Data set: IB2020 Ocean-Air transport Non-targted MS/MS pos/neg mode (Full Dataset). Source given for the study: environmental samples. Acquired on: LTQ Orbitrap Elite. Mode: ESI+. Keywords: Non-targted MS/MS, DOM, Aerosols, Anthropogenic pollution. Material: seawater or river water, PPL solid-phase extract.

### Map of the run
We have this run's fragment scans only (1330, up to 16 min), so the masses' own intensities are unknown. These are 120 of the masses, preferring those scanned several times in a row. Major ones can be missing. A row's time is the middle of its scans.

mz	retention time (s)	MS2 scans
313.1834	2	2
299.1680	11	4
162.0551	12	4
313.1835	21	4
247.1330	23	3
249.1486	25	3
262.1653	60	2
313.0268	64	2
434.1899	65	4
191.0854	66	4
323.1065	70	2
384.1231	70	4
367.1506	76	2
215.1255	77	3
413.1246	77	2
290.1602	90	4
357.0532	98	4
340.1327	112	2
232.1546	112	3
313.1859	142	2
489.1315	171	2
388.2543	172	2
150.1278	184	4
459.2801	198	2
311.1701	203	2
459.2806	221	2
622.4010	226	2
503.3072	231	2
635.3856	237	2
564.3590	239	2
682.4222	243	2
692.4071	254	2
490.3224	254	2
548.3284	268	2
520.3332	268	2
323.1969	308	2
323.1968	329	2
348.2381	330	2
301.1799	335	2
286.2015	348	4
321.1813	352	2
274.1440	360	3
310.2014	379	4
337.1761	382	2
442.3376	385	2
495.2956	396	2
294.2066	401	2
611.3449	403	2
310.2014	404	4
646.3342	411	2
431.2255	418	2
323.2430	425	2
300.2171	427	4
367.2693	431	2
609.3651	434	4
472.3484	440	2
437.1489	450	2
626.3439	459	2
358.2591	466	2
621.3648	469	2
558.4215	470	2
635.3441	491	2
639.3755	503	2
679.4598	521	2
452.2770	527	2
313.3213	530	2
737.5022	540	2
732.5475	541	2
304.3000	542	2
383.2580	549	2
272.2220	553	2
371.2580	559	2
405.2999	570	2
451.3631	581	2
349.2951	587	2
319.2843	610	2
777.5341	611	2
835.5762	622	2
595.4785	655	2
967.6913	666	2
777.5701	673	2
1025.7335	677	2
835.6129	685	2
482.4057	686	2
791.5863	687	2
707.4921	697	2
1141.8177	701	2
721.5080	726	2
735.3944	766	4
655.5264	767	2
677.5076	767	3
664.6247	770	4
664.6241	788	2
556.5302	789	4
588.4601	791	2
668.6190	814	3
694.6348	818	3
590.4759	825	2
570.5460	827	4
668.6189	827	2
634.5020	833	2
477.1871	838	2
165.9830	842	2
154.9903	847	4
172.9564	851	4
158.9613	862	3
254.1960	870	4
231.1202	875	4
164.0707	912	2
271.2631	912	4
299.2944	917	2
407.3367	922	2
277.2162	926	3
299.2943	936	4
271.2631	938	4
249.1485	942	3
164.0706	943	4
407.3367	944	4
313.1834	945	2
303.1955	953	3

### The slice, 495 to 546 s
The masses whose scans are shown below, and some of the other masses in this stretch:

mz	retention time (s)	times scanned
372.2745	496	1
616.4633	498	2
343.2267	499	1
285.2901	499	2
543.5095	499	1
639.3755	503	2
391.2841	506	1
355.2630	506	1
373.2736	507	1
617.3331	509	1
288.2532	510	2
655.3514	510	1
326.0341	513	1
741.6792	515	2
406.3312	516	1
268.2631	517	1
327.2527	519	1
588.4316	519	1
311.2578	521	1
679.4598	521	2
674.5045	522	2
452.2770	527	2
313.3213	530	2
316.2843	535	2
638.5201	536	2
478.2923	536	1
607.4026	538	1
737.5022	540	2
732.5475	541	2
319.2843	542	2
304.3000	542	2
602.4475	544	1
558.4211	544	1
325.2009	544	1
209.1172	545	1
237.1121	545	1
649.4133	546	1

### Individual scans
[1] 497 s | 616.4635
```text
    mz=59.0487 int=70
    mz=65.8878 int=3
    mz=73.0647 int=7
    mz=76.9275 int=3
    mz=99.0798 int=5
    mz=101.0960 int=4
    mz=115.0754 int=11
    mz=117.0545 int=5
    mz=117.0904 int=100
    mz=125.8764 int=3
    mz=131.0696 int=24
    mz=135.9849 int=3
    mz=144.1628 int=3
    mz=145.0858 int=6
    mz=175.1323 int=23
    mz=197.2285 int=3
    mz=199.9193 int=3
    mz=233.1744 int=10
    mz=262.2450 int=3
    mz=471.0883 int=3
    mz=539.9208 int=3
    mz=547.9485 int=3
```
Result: Likely PPG (10), CC(O)COC(C)COC(C)COC(C)COC(C)COC(C)COC(C)COC(C)COC(C)COC(C)CO (C30H62O11, [M+NH4]+). Class: Organooxygen compounds.
Structure candidates for C30H62O11 [M+NH4]+, most likely first: PPG (10), CC(O)COC(C)COC(C)COC(C)COC(C)COC(C)COC(C)COC(C)COC(C)COC(C)CO 0.78; CC(O)COC(C)COC(C)COC(C)COC(C)COCC(C)OCC(C)OCC(C)OCC(C)OCC(C)O 0.06; other 0.16
Fragment ions: 59.0487: C3H7O+; 73.0647: C4H9O+; 99.0798: C6H11O+; 115.0754: C6H11O2+; 117.0545: C5H9O3+; 117.0904: C6H13O2+; 131.0696: C6H11O3+; 145.0858: C7H13O3+; 175.1323: C9H19O3+; 233.1744: C12H25O4+

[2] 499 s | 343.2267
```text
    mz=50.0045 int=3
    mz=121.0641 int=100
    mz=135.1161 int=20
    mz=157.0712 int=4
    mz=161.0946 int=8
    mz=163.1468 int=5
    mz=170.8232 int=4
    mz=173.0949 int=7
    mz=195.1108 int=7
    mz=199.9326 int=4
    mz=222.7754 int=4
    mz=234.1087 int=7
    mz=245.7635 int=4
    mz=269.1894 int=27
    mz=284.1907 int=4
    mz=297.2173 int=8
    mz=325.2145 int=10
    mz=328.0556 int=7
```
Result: Tentatively boldenone propionate, CCC(=O)OC1CCC2C3CCC4=CC(=O)C=CC4(C)C3CCC12C or a related isomer (C22H30O3, [M+H]+). Class: Steroids and steroid derivatives.
Structure candidates for C22H30O3 [M+H]+, most likely first: boldenone propionate, CCC(=O)OC1CCC2C3CCC4=CC(=O)C=CC4(C)C3CCC12C 0.22; 3-oxo-23,24-bisnorchola-1,4-dien-22-oate, CC(C(=O)O)C1CCC2C3CCC4=CC(=O)C=CC4(C)C3CCC12C 0.05; other 0.73
Fragment ions: 121.0641: C8H9O+; 135.1161: C10H15+; 161.0946: C11H13O+; 163.1468: C12H19+; 173.0949: C12H13O+; 269.1894: C19H25O+ (loss of C3H6O2); 325.2145: C22H29O2+ (loss of H2O)

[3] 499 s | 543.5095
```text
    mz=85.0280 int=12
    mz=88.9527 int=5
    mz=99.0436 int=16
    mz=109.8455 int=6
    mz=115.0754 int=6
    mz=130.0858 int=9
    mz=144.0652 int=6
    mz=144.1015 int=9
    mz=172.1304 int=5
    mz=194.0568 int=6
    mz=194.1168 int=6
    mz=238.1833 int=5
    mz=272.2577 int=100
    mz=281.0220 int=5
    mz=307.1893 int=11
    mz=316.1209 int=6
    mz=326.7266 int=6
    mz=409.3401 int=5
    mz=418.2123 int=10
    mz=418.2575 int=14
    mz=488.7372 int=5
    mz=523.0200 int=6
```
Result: Ion formula probably C32H67N2O4+.
Fragment ions: 85.0280: C4H5O2+; 99.0436: C5H7O2+; 115.0754: C6H11O2+; 130.0858: C6H12NO2+; 144.0652: C6H10NO3+; 144.1015: C7H14NO2+; 194.1168: C11H16NO2+; 272.2577: C16H34NO2+

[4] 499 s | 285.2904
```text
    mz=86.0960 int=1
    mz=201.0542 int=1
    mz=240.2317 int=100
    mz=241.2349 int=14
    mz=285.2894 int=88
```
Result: Ion C17H37N2O+, likely [M+H]+ of C17H36N2O; structure open.
Fragment ions: 240.2317: C15H30NO+ (loss of C2H7N); 285.2894: C17H37N2O+ (precursor)

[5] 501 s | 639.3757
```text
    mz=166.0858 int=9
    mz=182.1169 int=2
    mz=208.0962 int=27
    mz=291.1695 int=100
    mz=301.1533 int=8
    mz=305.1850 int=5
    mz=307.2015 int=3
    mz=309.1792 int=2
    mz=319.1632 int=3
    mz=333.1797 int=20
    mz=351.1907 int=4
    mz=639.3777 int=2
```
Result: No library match. Ranked ion formulas (unconfirmed): C35H51N4O7+ 0.10.

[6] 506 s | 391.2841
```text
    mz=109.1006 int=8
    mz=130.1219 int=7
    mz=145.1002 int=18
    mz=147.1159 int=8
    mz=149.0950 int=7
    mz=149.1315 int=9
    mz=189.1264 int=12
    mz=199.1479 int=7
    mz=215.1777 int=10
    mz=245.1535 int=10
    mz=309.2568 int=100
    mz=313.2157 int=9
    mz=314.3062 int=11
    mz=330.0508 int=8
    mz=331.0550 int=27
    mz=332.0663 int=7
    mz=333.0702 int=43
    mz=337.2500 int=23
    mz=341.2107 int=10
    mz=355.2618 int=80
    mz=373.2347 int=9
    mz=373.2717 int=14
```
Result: Ion C24H39O4+, likely [M+H]+ of C24H38O4; structure open. Class: Steroids and steroid derivatives.
Structure candidates for C24H38O4 [M+H]+, most likely first: 12-Ketolithocholic acid, CC(CCC(=O)O)C1CCC2C3CCC4CC(O)CCC4(C)C3CC(=O)C12C 0.09; CC(CCC(=O)O)C1CCC2C3CCC4CCCCC4(C)C3C(=O)C(O)C12C 0.06; 3beta-Hydroxy-11-oxo-5beta-cholan-24-oic Acid, CC(CCC(=O)O)C1CCC2C3CCC4CC(O)CCC4(C)C3C(=O)CC12C 0.03; 7beta-Hydroxy-12-oxo-5beta-cholan-24-oic Acid, CC(CCC(=O)O)C1CCC2C3C(O)CC4CCCCC4(C)C3CC(=O)C12C 0.03; other 0.79
Fragment ions: 109.1006: C8H13+; 145.1002: C11H13+; 147.1159: C11H15+; 149.0950: C10H13O+; 149.1315: C11H17+; 189.1264: C13H17O+; 199.1479: C15H19+; 215.1777: C16H23+; 245.1535: C16H21O2+; 309.2568: C23H33+; 313.2157: C21H29O2+; 337.2500: C24H33O+ (loss of 3 H2O); 355.2618: C24H35O2+ (loss of 2 H2O); 373.2717: C24H37O3+ (loss of H2O)

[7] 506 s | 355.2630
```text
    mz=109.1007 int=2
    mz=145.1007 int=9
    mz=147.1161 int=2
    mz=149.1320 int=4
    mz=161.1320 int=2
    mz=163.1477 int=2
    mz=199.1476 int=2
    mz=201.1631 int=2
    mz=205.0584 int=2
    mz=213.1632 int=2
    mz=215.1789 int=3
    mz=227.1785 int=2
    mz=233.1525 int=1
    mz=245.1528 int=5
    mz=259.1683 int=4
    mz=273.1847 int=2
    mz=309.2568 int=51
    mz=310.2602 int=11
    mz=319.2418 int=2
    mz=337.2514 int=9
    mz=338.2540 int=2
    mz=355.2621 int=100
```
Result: Comes out with scan 6, and together they fit one molecule, C24H38O4, as [M+H]+ there and [M+H-2H2O]+ here. That would make the ion C24H35O2+.
Fragment ions: 145.1007: C11H13+; 149.1320: C11H17+; 213.1632: C16H21+; 215.1789: C16H23+; 245.1528: C16H21O2+; 259.1683: C17H23O2+ (loss of C7H12); 309.2568: C23H33+ (loss of CH2O2); 319.2418: C24H31+ (loss of 2 H2O); 337.2514: C24H33O+ (loss of H2O); 355.2621: C24H35O2+ (precursor)

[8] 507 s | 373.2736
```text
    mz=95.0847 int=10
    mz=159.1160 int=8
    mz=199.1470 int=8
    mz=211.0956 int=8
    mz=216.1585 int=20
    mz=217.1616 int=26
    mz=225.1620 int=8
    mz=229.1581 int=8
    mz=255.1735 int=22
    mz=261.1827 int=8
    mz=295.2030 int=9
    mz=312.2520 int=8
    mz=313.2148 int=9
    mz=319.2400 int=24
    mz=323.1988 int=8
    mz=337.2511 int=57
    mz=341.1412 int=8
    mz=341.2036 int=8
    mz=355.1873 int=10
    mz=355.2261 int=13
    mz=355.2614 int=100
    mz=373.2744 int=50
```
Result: Elutes with scan 6, and together they fit one molecule, C24H38O4, as [M+H]+ there and [M+H-H2O]+ here. Going by this scan only: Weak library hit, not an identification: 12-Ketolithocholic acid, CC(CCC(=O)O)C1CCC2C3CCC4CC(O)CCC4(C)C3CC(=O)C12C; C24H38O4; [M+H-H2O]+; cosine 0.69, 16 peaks. Ranked ion formulas (unconfirmed): C24H37O3+ 0.94. Under C24H37O3+: fragment formulas: 355.2614 C24H35O2+, 337.2511 C24H33O+, 319.2400 C24H31+, 313.2148 C21H29O2+, 261.1827 C17H25O2+, 255.1735 C18H23O+, 229.1581 C16H21O+, 225.1620 C17H21+, 199.1470 C15H19+, 159.1160 C12H15+, 95.0847 C7H11+. Mass differences fit H2O to 355.2614, 2 H2O to 337.2511, 3 H2O to 319.2400.

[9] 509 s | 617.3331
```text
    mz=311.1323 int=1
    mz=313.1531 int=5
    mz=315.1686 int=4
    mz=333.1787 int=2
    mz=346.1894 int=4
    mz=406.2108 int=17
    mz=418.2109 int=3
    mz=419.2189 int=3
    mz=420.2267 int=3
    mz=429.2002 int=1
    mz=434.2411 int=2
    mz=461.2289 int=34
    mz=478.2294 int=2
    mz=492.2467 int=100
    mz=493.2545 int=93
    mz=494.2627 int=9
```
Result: Ion C35H45N4O6+, likely [M+H]+ of C35H44N4O6; structure open. Class: Tetrapyrroles and derivatives.
Fragment ions: 313.1531: C18H21N2O3+; 315.1686: C18H23N2O3+; 406.2108: C24H28N3O3+; 492.2467: C28H34N3O5+; 494.2627: C28H36N3O5+

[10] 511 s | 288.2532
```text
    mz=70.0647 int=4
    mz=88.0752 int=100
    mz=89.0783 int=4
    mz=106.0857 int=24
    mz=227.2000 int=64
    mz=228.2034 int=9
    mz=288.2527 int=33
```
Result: Tentatively Lauryl diethanolamide, CCCCCCCCCCCC(=O)N(CCO)CCO or a related isomer (C16H33NO3, [M+H]+). Class: Fatty Acyls.
Fragment ions: 70.0647: C4H8N+; 88.0752: C4H10NO+; 106.0857: C4H12NO2+; 227.2000: C14H27O2+ (loss of C2H7NO); 288.2527: C16H34NO3+ (precursor)

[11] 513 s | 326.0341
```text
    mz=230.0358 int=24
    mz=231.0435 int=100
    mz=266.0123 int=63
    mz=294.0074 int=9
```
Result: Ion C15H14Cl2NO3+, likely [M+H]+ of C15H13Cl2NO3; structure open. Class: Benzene and substituted derivatives.
Structure candidates for C15H13Cl2NO3 [M+H]+, most likely first: COC(=O)Cc1ccccc1Nc1c(Cl)cc(O)cc1Cl (in silico) 0.08; methyl 2-[2-(2,6-dichloroanilino)-5-hydroxyphenyl]acetate, COC(=O)Cc1cc(O)ccc1Nc1c(Cl)cccc1Cl (in silico) 0.04; COC(=O)Cc1ccccc1Nc1c(Cl)ccc(O)c1Cl (in silico) 0.04; other 0.84
Fragment ions: 230.0358: C13H9ClNO+ (loss of C2H5ClO2); 231.0435: C13H10ClNO+•; 266.0123: C13H10Cl2NO+ (loss of C2H4O2); 294.0074: C14H10Cl2NO2+ (loss of CH4O)

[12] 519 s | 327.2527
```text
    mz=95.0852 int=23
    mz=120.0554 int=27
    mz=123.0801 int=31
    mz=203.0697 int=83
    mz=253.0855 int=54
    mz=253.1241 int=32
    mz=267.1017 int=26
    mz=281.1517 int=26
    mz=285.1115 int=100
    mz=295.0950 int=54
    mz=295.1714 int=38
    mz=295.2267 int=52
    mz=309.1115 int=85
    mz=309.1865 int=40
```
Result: Ion formula probably C19H35O4+. This scan alone may not settle the call.

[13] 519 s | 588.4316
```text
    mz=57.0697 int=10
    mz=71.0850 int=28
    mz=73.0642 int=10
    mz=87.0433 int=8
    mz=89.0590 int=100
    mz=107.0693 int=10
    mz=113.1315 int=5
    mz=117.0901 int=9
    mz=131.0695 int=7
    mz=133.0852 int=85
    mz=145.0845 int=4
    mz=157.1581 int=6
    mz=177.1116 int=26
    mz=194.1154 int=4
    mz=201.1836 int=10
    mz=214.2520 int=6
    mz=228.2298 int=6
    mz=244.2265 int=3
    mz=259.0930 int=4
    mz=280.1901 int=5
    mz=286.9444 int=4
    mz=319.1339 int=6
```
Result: Ion C28H62NO11+, likely [M+NH4]+ of C28H58O11; structure open. Class: Organooxygen compounds.
Structure candidates for C28H58O11 [M+NH4]+, most likely first: CCCCCCCCOCCOCCOCCOCCOCCOCCOCCOCCOCCOCCO 0.50; CCCCC(CC)COCCOCCOCCOCCOCCOCCOCCOCCOCCOCCO 0.06; other 0.44
Fragment ions: 57.0697: C4H9+; 71.0850: C5H11+; 73.0642: C4H9O+; 87.0433: C4H7O2+; 89.0590: C4H9O2+; 107.0693: C4H11O3+; 113.1315: C8H17+; 117.0901: C6H13O2+; 131.0695: C6H11O3+; 133.0852: C6H13O3+; 145.0845: C7H13O3+; 157.1581: C10H21O+; 177.1116: C8H17O4+; 201.1836: C12H25O2+; 214.2520: C14H32N+; 280.1901: C16H26NO3+

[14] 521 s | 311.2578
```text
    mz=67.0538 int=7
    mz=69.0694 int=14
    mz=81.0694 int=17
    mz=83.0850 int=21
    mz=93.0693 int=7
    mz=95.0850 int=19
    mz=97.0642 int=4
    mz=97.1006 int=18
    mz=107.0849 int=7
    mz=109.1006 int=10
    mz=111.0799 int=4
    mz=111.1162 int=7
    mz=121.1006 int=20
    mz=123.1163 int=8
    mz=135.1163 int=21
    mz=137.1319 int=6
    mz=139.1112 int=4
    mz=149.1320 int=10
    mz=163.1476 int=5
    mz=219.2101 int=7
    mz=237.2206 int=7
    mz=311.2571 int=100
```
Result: Composition C19H35O3+; not identified further. Class: Glycerolipids. May be an in-source fragment.
Fragment ions: 67.0538: C5H7+; 69.0694: C5H9+; 81.0694: C6H9+; 83.0850: C6H11+; 93.0693: C7H9+; 95.0850: C7H11+; 97.0642: C6H9O+; 97.1006: C7H13+; 107.0849: C8H11+; 109.1006: C8H13+; 111.0799: C7H11O+; 111.1162: C8H15+; 121.1006: C9H13+; 123.1163: C9H15+; 135.1163: C10H15+; 137.1319: C10H17+; 139.1112: C9H15O+; 149.1320: C11H17+; 163.1476: C12H19+; 219.2101: C16H27+ (loss of C3H8O3); 237.2206: C16H29O+ (loss of C3H6O2); 311.2571: C19H35O3+ (precursor)

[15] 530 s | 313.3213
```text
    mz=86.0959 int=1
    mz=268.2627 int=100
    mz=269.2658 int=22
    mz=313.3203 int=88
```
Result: Likely N-[3-(dimethylamino)propyl]tetradecanamide, CCCCCCCCCCCCCC(=O)NCCCN(C)C or a close isomer (C19H40N2O, [M+H]+). Class: Fatty Acyls.
Fragment ions: 268.2627: C17H34NO+ (loss of C2H7N); 313.3203: C19H41N2O+ (precursor)

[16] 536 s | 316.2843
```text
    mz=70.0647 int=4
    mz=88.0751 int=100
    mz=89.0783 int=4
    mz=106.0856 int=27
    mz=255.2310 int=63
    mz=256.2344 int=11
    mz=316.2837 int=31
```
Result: Likely N,N-bis(2-hydroxyethyl)tetradecanamide, CCCCCCCCCCCCCC(=O)N(CCO)CCO or a close isomer (C18H37NO3, [M+H]+). Class: Fatty Acyls.
Fragment ions: 70.0647: C4H8N+; 88.0751: C4H10NO+; 106.0856: C4H12NO2+; 255.2310: C16H31O2+ (loss of C2H7NO); 316.2837: C18H38NO3+ (precursor)

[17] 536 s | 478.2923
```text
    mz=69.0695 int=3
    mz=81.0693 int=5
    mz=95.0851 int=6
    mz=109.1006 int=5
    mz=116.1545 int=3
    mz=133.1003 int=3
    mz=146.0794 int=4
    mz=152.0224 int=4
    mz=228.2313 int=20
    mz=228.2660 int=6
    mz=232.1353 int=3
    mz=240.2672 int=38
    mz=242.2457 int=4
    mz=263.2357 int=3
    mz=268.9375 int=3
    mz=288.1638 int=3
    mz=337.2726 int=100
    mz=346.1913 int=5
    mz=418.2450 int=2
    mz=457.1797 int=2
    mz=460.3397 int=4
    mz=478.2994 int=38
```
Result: LPE 18:2, C23H44NO7P, [M+H]+; lysophosphatidylethanolamine by its class-specific fragments.
Fragment ions: 81.0693: C6H9+; 95.0851: C7H11+; 109.1006: C8H13+; 228.2313: C14H30NO+; 240.2672: C16H34N+; 337.2726: C21H37O3+

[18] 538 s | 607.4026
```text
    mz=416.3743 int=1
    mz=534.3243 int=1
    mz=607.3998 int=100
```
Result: Ion formula probably C29H60NaO11+. This ion alone may not settle the call.

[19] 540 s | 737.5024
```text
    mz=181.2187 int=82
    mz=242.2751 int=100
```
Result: Composition C36H74NaO13+; not identified further. This ion alone may not settle the call. Much of the strong signal is not assigned to this ion.

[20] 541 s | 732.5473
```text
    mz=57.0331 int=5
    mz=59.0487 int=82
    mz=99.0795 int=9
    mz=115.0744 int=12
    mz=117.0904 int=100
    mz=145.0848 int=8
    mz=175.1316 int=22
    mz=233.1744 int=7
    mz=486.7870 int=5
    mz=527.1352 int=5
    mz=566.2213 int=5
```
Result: C36H74O13, seen as [M+NH4]+; assigned to PPG (12), CC(O)COC(C)COC(C)COC(C)COC(C)COC(C)COC(C)COC(C)COC(C)COC(C)COC(C)COC(C)CO. Class: Organooxygen compounds.
Structure candidates for C36H74O13 [M+NH4]+, most likely first: PPG (12), CC(O)COC(C)COC(C)COC(C)COC(C)COC(C)COC(C)COC(C)COC(C)COC(C)COC(C)COC(C)CO 0.94; other 0.06
Fragment ions: 57.0331: C3H5O+; 59.0487: C3H7O+; 99.0795: C6H11O+; 115.0744: C6H11O2+; 117.0904: C6H13O2+; 145.0848: C7H13O3+; 175.1316: C9H19O3+; 233.1744: C12H25O4+

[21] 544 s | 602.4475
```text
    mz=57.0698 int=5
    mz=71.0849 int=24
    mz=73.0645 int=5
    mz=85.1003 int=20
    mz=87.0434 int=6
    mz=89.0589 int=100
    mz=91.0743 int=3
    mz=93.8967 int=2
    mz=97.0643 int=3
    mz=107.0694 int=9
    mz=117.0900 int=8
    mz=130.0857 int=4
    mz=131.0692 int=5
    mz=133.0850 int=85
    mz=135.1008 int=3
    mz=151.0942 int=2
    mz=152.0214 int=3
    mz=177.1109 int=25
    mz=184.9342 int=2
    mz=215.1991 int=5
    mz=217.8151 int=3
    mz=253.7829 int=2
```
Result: Tentatively CCCCCCCCCOCCOCCOCCOCCOCCOCCOCCOCCOCCOCCO (C29H60O11, [M+NH4]+). Class: Organooxygen compounds.
Structure candidates for C29H60O11 [M+NH4]+, most likely first: CCCCCCCCCOCCOCCOCCOCCOCCOCCOCCOCCOCCOCCO 0.59; other 0.41
Fragment ions: 57.0698: C4H9+; 71.0849: C5H11+; 73.0645: C4H9O+; 85.1003: C6H13+; 87.0434: C4H7O2+; 89.0589: C4H9O2+; 107.0694: C4H11O3+; 117.0900: C6H13O2+; 131.0692: C6H11O3+; 133.0850: C6H13O3+; 177.1109: C8H17O4+; 215.1991: C13H27O2+

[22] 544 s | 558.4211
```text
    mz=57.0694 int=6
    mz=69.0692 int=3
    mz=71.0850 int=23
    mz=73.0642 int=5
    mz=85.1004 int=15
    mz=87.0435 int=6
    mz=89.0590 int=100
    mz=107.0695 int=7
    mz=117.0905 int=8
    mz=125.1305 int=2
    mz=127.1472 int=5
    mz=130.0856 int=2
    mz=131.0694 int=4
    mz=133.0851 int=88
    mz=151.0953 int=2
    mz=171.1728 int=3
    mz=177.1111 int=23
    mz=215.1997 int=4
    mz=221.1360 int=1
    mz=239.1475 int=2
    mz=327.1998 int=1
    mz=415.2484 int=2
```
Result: Tentatively CCCCCCCCCOCCOCCOCCOCCOCCOCCOCCOCCOCCO (C27H56O10, [M+NH4]+). Class: Organooxygen compounds.
Structure candidates for C27H56O10 [M+NH4]+, most likely first: CCCCCCCCCOCCOCCOCCOCCOCCOCCOCCOCCOCCO 0.54; other 0.46
Fragment ions: 57.0694: C4H9+; 71.0850: C5H11+; 73.0642: C4H9O+; 85.1004: C6H13+; 87.0435: C4H7O2+; 89.0590: C4H9O2+; 107.0695: C4H11O3+; 117.0905: C6H13O2+; 127.1472: C9H19+; 133.0851: C6H13O3+; 177.1111: C8H17O4+

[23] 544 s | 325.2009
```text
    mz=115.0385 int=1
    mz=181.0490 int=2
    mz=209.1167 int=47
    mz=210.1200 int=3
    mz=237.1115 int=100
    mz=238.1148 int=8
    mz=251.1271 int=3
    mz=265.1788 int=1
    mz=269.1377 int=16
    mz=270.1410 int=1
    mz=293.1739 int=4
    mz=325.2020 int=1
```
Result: Ion C18H29O5+, likely [M+H]+ of C18H28O5; structure open.
Fragment ions: 209.1167: C12H17O3+; 237.1115: C13H17O4+ (loss of C5H12O); 269.1377: C14H21O5+ (loss of C4H8); 325.2020: C18H29O5+ (precursor)

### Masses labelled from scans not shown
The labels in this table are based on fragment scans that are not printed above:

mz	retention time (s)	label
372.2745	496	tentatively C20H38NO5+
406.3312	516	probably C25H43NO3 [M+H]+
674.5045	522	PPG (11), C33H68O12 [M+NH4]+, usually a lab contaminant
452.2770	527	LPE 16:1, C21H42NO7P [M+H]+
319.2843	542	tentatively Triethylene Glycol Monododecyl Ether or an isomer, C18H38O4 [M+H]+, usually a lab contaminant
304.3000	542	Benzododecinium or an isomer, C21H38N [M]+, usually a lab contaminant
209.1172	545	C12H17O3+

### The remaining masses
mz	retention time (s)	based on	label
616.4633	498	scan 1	likely PPG (10), C30H62O11 [M+NH4]+, usually a lab contaminant
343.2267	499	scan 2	tentatively boldenone propionate or an isomer, C22H30O3 [M+H]+
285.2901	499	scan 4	probably C17H36N2O [M+H]+
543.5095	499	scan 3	tentatively C32H67N2O4+
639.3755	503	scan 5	no label
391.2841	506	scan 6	probably C24H38O4 [M+H]+
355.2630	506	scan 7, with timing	probably [M+H-2H2O]+ of the molecule that gives 391.2841 (C24H38O4)
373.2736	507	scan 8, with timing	probably [M+H-H2O]+ of the molecule that gives 391.2841 (C24H38O4)
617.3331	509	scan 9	probably C35H44N4O6 [M+H]+
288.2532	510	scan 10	tentatively Lauryl diethanolamide or an isomer, C16H33NO3 [M+H]+, usually a lab contaminant
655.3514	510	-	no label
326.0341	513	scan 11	probably C15H13Cl2NO3 [M+H]+
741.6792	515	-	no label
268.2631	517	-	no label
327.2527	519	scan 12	tentatively C19H35O4+
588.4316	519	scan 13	probably C28H58O11 [M+NH4]+
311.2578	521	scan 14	C19H35O3+
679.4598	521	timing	probably [M+Na]+ of the molecule that gives 674.5045 (PPG (11)), usually a lab contaminant
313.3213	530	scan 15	likely N-[3-(dimethylamino)propyl]tetradecanamide or an isomer, C19H40N2O [M+H]+, usually a lab contaminant
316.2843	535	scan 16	likely N,N-bis(2-hydroxyethyl)tetradecanamide or an isomer, C18H37NO3 [M+H]+, usually a lab contaminant
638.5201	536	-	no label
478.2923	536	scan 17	LPE 18:2, C23H44NO7P [M+H]+
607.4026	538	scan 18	tentatively C29H60NaO11+
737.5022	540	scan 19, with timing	probably [M+Na]+ of the molecule that gives 732.5475 (PPG (12)), usually a lab contaminant
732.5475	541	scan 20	PPG (12), C36H74O13 [M+NH4]+, usually a lab contaminant
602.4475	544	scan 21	tentatively CCCCCCCCCOCCOCCOCCOCCOCCOCCOCCOCCOCCOCCO, C29H60O11 [M+NH4]+, usually a lab contaminant
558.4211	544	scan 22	tentatively CCCCCCCCCOCCOCCOCCOCCOCCOCCOCCOCCOCCO, C27H56O10 [M+NH4]+, usually a lab contaminant
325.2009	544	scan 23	probably C18H28O5 [M+H]+
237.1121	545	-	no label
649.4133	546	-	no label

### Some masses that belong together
- At 506 s, 3 masses probably come from one molecule, C24H38O4: 391.2841 [M+H]+, 373.2736 [M+H-H2O]+ and 355.2630 [M+H-2H2O]+.
- At 522 s, 2 masses probably come from one molecule, PPG (11) (C33H68O12), usually a lab contaminant: 674.5045 [M+NH4]+ and 679.4598 [M+Na]+.
- At 541 s, 2 masses probably come from one molecule, PPG (12) (C36H74O13), usually a lab contaminant: 732.5475 [M+NH4]+ and 737.5022 [M+Na]+.